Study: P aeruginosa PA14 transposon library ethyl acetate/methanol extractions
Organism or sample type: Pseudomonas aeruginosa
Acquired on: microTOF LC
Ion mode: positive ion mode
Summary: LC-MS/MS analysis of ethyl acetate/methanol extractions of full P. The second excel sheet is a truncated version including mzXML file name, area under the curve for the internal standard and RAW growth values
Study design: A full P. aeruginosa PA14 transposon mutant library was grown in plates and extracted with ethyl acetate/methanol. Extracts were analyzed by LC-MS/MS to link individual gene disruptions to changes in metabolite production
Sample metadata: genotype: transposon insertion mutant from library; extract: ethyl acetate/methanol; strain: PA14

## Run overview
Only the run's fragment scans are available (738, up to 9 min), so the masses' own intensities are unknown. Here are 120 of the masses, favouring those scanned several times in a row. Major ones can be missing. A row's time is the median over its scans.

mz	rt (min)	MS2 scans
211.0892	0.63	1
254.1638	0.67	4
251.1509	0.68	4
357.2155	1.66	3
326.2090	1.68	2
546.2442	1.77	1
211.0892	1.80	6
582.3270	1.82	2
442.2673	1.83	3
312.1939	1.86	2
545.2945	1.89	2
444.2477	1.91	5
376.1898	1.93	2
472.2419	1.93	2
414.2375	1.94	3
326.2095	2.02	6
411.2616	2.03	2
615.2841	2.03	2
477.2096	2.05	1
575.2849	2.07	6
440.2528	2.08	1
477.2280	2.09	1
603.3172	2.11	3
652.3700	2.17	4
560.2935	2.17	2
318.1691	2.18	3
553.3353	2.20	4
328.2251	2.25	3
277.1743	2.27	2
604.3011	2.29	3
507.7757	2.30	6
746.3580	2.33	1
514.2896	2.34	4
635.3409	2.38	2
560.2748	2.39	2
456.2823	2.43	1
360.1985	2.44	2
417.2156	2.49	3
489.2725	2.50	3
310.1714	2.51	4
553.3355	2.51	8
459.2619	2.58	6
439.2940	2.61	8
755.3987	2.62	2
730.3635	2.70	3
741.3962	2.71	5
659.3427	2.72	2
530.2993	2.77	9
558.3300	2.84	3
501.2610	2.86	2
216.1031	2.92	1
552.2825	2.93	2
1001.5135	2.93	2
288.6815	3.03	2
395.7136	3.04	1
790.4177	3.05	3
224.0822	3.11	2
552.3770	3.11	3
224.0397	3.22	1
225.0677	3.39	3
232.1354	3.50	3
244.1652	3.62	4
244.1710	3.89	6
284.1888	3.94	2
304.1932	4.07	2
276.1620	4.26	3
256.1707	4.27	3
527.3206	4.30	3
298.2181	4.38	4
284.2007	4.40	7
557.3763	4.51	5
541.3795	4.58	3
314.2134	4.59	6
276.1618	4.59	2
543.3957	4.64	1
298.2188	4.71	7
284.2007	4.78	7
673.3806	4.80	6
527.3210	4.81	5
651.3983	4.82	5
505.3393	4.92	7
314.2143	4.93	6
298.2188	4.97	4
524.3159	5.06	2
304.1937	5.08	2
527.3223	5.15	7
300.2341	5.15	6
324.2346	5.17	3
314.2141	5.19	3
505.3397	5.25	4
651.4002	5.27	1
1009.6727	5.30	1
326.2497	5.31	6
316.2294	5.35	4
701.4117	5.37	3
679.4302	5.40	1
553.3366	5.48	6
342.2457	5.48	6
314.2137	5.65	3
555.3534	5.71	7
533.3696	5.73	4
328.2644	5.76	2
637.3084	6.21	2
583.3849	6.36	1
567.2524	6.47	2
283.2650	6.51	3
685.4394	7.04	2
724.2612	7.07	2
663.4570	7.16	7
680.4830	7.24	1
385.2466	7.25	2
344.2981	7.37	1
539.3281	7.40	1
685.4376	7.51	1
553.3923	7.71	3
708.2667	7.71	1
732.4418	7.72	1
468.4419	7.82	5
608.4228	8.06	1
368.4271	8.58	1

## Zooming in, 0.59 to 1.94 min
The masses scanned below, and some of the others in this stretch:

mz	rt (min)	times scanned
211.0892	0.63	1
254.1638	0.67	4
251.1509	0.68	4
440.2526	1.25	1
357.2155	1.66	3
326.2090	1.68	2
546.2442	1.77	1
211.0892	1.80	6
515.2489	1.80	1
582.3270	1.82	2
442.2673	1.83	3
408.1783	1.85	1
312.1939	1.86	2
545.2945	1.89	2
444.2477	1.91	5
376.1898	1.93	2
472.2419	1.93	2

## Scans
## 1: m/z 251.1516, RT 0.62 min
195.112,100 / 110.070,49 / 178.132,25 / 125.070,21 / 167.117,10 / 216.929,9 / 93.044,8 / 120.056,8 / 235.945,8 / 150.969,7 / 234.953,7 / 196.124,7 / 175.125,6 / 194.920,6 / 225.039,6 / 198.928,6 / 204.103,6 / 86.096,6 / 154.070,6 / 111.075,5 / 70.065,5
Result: Likely formula C12H18N4O2 ([M+H]+, ion C12H19N4O2+). Confidence 0.80. Likely class: Carboxylic acids and derivatives.
Assigned peaks:
  70.065: C4H8N+
  86.096: C5H12N+
  93.044: C5H5N2+
  110.070: C5H8N3+
  120.056: C6H6N3+
  125.070: C6H9N2O+
  167.117: C9H15N2O+
  175.125: C11H15N2+
  178.132: C10H16N3+
  195.112: C10H15N2O2+
Ranked candidates for C12H18N4O2 [M+H]+:
  Cyclo(histidyl-leucyl), CC(C)CC1NC(=O)C(Cc2cnc[nH]2)NC1=O 0.37
  other 0.63

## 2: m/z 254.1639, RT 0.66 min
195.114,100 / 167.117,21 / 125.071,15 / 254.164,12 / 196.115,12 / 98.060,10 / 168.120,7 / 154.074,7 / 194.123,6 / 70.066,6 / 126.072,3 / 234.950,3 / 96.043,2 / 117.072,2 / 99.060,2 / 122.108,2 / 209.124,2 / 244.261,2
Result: Tentative composition C11H20N5O2+. A better scan would help confirm this. Confidence 0.53.
Assigned peaks:
  70.066: C4H8N+
  98.060: C5H8NO+
  125.071: C6H9N2O+
  167.117: C9H15N2O+
  195.114: C10H15N2O2+
Ranked candidates for C11H19N5O2 [M+H]+:
  Verpacamide A, NC(N)=NCCCC1NC(=O)C2CCCN2C1=O 0.17
  other 0.83

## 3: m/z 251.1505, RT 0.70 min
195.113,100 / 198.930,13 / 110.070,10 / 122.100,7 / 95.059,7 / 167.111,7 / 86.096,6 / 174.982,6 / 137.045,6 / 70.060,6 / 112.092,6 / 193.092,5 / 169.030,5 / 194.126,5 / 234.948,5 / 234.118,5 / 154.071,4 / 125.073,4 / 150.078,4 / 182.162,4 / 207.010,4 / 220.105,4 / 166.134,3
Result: Tentative composition C12H19N4O2+. Confidence 0.51.
Assigned peaks:
  86.096: C5H12N+
  95.059: C5H7N2+
  110.070: C5H8N3+
  137.045: C5H5N4O+
  195.113: C10H15N2O2+
Ranked candidates for C12H18N4O2 [M+H]+:
  CNC(N)=Nc1cc(O)ccc1N1CCOCC1 (in silico) 0.13
  other 0.87

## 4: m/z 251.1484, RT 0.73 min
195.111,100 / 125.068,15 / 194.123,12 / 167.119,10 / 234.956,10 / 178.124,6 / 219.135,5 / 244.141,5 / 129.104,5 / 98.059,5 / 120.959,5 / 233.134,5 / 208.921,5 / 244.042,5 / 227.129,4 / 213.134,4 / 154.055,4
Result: Tentative composition C12H19N4O2+. A better scan would help confirm this. Confidence 0.80.
Assigned peaks:
  167.119: C9H15N2O+
  178.124: C11H16NO+
  195.111: C10H15N2O2+
  213.134: C9H17N4O2+
Ranked candidates for C12H18N4O2 [M+H]+:
  Cyclo(histidyl-leucyl), CC(C)CC1NC(=O)C(Cc2cnc[nH]2)NC1=O 0.27
  other 0.73

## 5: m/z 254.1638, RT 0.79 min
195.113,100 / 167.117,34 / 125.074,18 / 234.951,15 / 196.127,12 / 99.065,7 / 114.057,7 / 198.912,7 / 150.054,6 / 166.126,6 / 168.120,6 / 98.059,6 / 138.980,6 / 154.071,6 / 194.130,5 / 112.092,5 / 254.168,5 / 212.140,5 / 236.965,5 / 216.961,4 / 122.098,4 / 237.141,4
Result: Tentative composition C11H20N5O2+. A better scan would help confirm this. Confidence 0.58.
Assigned peaks:
  98.059: C5H8NO+
  150.054: C8H8NO2+
  154.071: C5H8N5O+
  167.117: C9H15N2O+
  194.130: C10H16N3O+
  195.113: C10H15N2O2+
  212.140: C10H18N3O2+
Ranked candidates for C11H19N5O2 [M+H]+:
  Verpacamide A, NC(N)=NCCCC1NC(=O)C2CCCN2C1=O 0.21
  other 0.79

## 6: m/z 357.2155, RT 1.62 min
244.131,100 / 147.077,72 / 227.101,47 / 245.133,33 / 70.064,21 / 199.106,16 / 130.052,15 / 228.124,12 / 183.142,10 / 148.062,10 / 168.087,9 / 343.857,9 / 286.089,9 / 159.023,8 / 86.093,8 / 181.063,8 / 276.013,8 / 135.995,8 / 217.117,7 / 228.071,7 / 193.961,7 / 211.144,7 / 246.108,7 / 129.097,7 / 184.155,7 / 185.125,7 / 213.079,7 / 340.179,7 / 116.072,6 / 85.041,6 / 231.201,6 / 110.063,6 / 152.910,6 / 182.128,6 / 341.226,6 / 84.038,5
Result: Likely formula C16H28N4O5 ([M+H]+, ion C16H29N4O5+). A better scan would help confirm this. Confidence 0.88.
Assigned peaks:
  70.064: C4H8N+
  85.041: C3H5N2O+
  116.072: C5H10NO2+
  147.077: C5H11N2O3+
  168.087: C5H14NO5+
  182.128: C9H16N3O+
  211.144: C11H19N2O2+
  217.117: C9H17N2O4+
  227.101: C10H15N2O4+
  228.124: C11H18NO4+
  246.108: C9H16N3O5+
Ranked candidates for C16H28N4O5 [M+H]+:
  Ile-Pro-Gln, CCC(C)C(N)C(=O)N1CCCC1C(=O)NC(CCC(N)=O)C(=O)O 0.10
  Leu-Pro-Gln, CC(C)CC(N)C(=O)N1CCCC1C(=O)NC(CCC(N)=O)C(=O)O 0.07
  other 0.83

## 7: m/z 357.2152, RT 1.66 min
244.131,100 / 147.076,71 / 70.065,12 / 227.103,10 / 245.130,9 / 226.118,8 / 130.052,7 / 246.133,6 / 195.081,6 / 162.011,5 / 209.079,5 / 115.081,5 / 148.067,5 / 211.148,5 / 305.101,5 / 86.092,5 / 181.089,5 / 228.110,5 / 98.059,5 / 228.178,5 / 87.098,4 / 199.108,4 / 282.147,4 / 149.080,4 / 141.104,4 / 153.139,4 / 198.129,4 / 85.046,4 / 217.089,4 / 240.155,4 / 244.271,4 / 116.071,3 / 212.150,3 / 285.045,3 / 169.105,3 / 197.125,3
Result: Tentatively Ile-Pro-Gln, CCC(C)C(N)C(=O)N1CCCC1C(=O)NC(CCC(N)=O)C(=O)O or a related isomer (C16H28N4O5, [M+H]+). Confidence 0.52.
Assigned peaks:
  70.065: C4H8N+
  98.059: C5H8NO+
  130.052: C5H8NO3+
  147.076: C5H11N2O3+
  195.081: C14H11O+
  199.108: C9H15N2O3+
  226.118: C10H16N3O3+
  227.103: C10H15N2O4+
  245.130: C14H17N2O2+
  282.147: C13H20N3O4+
Ranked candidates for C16H28N4O5 [M+H]+:
  Ile-Pro-Gln, CCC(C)C(N)C(=O)N1CCCC1C(=O)NC(CCC(N)=O)C(=O)O 0.38
  Leu-Pro-Gln, CC(C)CC(N)C(=O)N1CCCC1C(=O)NC(CCC(N)=O)C(=O)O 0.20
  other 0.42

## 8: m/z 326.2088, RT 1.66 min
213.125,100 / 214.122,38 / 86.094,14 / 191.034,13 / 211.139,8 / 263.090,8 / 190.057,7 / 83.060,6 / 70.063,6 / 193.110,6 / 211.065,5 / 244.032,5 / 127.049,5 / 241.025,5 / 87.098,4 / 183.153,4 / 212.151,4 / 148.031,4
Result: Tentatively Ile-Pro-Pro, CCC(C)C(N)C(=O)N1CCCC1C(=O)N1CCCC1C(=O)O or a related isomer (C16H27N3O4, [M+H]+). Confidence 0.51. Likely class: Polypeptides.
Assigned peaks:
  83.060: C4H7N2+
  127.049: C5H7N2O2+
  214.122: C14H16NO+
Ranked candidates for C16H27N3O4 [M+H]+:
  Ile-Pro-Pro, CCC(C)C(N)C(=O)N1CCCC1C(=O)N1CCCC1C(=O)O 0.33
  Leu-Pro-Pro, CC(C)CC(N)C(=O)N1CCCC1C(=O)N1CCCC1C(=O)O 0.30
  other 0.37

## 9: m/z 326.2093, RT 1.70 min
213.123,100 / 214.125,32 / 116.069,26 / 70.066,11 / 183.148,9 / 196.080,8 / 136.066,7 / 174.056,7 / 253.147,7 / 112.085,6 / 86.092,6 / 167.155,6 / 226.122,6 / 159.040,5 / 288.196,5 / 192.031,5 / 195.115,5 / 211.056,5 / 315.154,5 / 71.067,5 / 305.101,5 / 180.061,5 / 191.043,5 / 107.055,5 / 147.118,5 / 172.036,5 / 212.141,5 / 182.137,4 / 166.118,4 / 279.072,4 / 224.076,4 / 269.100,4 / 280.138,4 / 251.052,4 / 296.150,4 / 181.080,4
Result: Tentative composition C16H28N3O4+. Confidence 0.59.
Assigned peaks:
  70.066: C4H8N+
  112.085: C5H10N3+
  116.069: C5H10NO2+
  147.118: C11H15+
  159.040: C5H7N2O4+
  166.118: C5H16N3O3+
  167.155: C10H19N2+
  172.036: C5H6N3O4+
  174.056: C10H8NO2+
  183.148: C10H19N2O+
  195.115: C15H15+
  212.141: C10H18N3O2+
  213.123: C10H17N2O3+
  226.122: C15H16NO+
Ranked candidates for C16H27N3O4 [M+H]+:
  Ile-Pro-Pro, CCC(C)C(N)C(=O)N1CCCC1C(=O)N1CCCC1C(=O)O 0.34
  Leu-Pro-Pro, CC(C)CC(N)C(=O)N1CCCC1C(=O)N1CCCC1C(=O)O 0.17
  other 0.49

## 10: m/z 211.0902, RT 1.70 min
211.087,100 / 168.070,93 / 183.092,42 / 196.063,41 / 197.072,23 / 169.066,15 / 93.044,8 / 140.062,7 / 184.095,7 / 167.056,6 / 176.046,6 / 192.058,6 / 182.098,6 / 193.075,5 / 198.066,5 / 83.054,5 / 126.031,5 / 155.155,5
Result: [M+H]+ of C13H10N2O, probably Pyocyanin, C[n+]1c2ccccc2nc2c([O-])cccc21. Confidence 0.87. Likely class: Diazanaphthalenes.
Assigned peaks:
  93.044: C5H5N2+
  169.066: C12H9O+
  183.092: C12H11N2+
  193.075: C13H9N2+
  197.072: C12H9N2O+
  211.087: C13H11N2O+ precursor
Ranked candidates for C13H10N2O [M+H]+:
  Pyocyanin, C[n+]1c2ccccc2nc2c([O-])cccc21 0.87
  other 0.13

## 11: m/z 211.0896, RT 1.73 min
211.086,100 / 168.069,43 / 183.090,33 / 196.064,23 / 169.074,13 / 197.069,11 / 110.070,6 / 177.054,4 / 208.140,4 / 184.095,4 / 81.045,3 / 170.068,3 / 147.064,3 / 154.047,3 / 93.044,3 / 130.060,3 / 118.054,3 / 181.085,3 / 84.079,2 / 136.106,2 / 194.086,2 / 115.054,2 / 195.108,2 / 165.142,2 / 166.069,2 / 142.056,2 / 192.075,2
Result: [M+H]+ of C13H10N2O, probably Pyocyanin, C[n+]1c2ccccc2nc2c([O-])cccc21. Confidence 0.86. Likely class: Diazanaphthalenes.
Assigned peaks:
  81.045: C4H5N2+
  93.044: C5H5N2+
  115.054: C9H7+
  183.090: C12H11N2+
  211.086: C13H11N2O+ precursor
Ranked candidates for C13H10N2O [M+H]+:
  Pyocyanin, C[n+]1c2ccccc2nc2c([O-])cccc21 0.86
  other 0.14

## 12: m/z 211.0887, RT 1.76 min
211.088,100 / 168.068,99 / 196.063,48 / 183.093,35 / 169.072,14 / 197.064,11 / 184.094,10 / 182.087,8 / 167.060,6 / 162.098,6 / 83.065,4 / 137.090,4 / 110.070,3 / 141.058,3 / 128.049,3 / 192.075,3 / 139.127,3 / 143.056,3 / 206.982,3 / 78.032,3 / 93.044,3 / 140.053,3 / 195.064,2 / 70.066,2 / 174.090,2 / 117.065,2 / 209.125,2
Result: [M+H]+ of C13H10N2O, probably Pyocyanin, C[n+]1c2ccccc2nc2c([O-])cccc21. Confidence 0.88. Likely class: Diazanaphthalenes.
Assigned peaks:
  167.060: C11H7N2+
  183.093: C12H11N2+
  211.088: C13H11N2O+ precursor
Ranked candidates for C13H10N2O [M+H]+:
  Pyocyanin, C[n+]1c2ccccc2nc2c([O-])cccc21 0.88
  other 0.12

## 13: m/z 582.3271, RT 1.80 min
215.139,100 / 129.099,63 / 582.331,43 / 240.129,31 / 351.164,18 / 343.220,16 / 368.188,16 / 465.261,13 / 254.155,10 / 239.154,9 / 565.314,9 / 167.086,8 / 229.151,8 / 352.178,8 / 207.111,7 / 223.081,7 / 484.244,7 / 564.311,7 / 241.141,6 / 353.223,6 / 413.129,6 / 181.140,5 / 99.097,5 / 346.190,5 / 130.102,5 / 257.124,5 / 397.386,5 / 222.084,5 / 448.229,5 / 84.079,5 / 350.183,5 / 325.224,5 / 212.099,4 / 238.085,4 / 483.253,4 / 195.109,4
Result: Likely formula C26H43N7O8 ([M+H]+, ion C26H44N7O8+). A better scan would help confirm this. Confidence 0.92.
Assigned peaks:
  84.079: C5H10N+
  167.086: C13H11+
  195.109: C5H15N4O4+
  215.139: C10H19N2O3+
  222.084: C5H12N5O5+
  239.154: C16H19N2+
  240.129: C6H18N5O5+
  352.178: C18H26NO6+
  353.223: C22H29N2O2+
  368.188: C11H26N7O7+
  483.253: C21H35N6O7+
  484.244: C21H34N5O8+
  564.311: C26H42N7O7+
  582.331: C26H44N7O8+ precursor
Ranked candidates for C26H43N7O8 [M+H]+:
  CC(C)C(NC(=O)C1CCCN1C(=O)C(CCCCN)NC(=O)C(CCC(N)=O)NC(=O)C1CCC(=O)N1)C(=O)O (in silico) 0.15
  other 0.85

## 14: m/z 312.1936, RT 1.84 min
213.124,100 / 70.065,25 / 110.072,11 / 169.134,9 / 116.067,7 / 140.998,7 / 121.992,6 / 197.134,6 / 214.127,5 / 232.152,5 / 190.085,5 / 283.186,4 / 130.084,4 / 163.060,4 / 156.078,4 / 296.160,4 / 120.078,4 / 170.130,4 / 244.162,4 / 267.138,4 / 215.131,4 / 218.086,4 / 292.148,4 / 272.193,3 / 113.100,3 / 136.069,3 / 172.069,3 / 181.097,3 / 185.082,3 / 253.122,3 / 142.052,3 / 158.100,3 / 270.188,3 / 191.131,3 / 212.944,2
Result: Tentatively Val-pro-pro, CC(C)C(N)C(=O)N1CCCC1C(=O)N1CCCC1C(=O)O or a related isomer (C15H25N3O4, [M+H]+). Confidence 0.53.
Assigned peaks:
  70.065: C4H8N+
  110.072: C5H8N3+
  169.134: C9H17N2O+
  213.124: C10H17N2O3+
  232.152: C11H22NO4+
  296.160: C14H22N3O4+

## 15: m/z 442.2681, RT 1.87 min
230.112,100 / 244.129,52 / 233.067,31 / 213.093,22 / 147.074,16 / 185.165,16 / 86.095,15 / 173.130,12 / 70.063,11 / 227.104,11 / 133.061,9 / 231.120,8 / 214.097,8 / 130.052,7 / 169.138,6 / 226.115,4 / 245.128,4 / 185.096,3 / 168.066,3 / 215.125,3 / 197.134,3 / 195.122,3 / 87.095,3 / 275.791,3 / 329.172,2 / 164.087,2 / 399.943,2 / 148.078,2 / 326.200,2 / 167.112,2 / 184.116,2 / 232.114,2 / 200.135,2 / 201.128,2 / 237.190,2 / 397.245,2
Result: Likely formula C20H35N5O6 ([M+H]+, ion C20H36N5O6+). Confidence 0.83.
Assigned peaks:
  86.095: C5H12N+
  133.061: C4H9N2O3+
  173.130: C8H17N2O2+
  185.165: C10H21N2O+
  213.093: C14H13O2+
  226.115: C5H16N5O5+
  230.112: C9H16N3O4+
  233.067: C10H9N4O3+
  244.129: C10H18N3O4+
Ranked candidates for C20H35N5O6 [M+H]+:
  CCC(C)C(N)C(=O)NC(C(=O)N1CCCC1C(=O)NC(CC(N)=O)C(=O)O)C(C)C (in silico) 0.06
  CC(C)CC(N)C(=O)NC(C(=O)N1CCCC1C(=O)NC(CC(N)=O)C(=O)O)C(C)C (in silico) 0.04
  other 0.90

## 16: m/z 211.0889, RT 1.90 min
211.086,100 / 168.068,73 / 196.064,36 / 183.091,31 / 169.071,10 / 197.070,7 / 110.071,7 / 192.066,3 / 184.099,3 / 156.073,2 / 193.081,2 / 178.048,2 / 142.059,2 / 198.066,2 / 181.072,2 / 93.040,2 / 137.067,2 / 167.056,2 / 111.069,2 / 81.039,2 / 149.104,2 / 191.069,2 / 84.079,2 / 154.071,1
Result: [M+H]+ of C13H10N2O, probably Pyocyanin, C[n+]1c2ccccc2nc2c([O-])cccc21. Confidence 0.88. Likely class: Diazanaphthalenes.
Assigned peaks:
  183.091: C12H11N2+
  211.086: C13H11N2O+ precursor
Ranked candidates for C13H10N2O [M+H]+:
  Pyocyanin, C[n+]1c2ccccc2nc2c([O-])cccc21 0.88
  other 0.12

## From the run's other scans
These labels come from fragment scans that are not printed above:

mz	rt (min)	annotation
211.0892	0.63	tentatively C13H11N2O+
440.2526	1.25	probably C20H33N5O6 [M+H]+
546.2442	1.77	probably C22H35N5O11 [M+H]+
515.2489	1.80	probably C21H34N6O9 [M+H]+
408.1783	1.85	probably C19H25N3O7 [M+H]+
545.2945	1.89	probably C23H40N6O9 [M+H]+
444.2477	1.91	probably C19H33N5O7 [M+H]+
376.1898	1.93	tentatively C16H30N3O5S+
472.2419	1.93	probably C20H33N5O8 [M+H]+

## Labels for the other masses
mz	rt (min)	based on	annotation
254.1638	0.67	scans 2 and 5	tentatively C11H20N5O2+
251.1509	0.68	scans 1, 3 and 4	probably C12H18N4O2 [M+H]+
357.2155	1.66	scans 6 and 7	tentatively Ile-Pro-Gln or an isomer, C16H28N4O5 [M+H]+
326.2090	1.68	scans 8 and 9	tentatively Ile-Pro-Pro or an isomer, C16H27N3O4 [M+H]+
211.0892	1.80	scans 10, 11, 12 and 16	likely Pyocyanin, C13H10N2O [M+H]+
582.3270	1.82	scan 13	probably C26H43N7O8 [M+H]+
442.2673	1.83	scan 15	probably C20H35N5O6 [M+H]+
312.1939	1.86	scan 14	tentatively Val-pro-pro or an isomer, C15H25N3O4 [M+H]+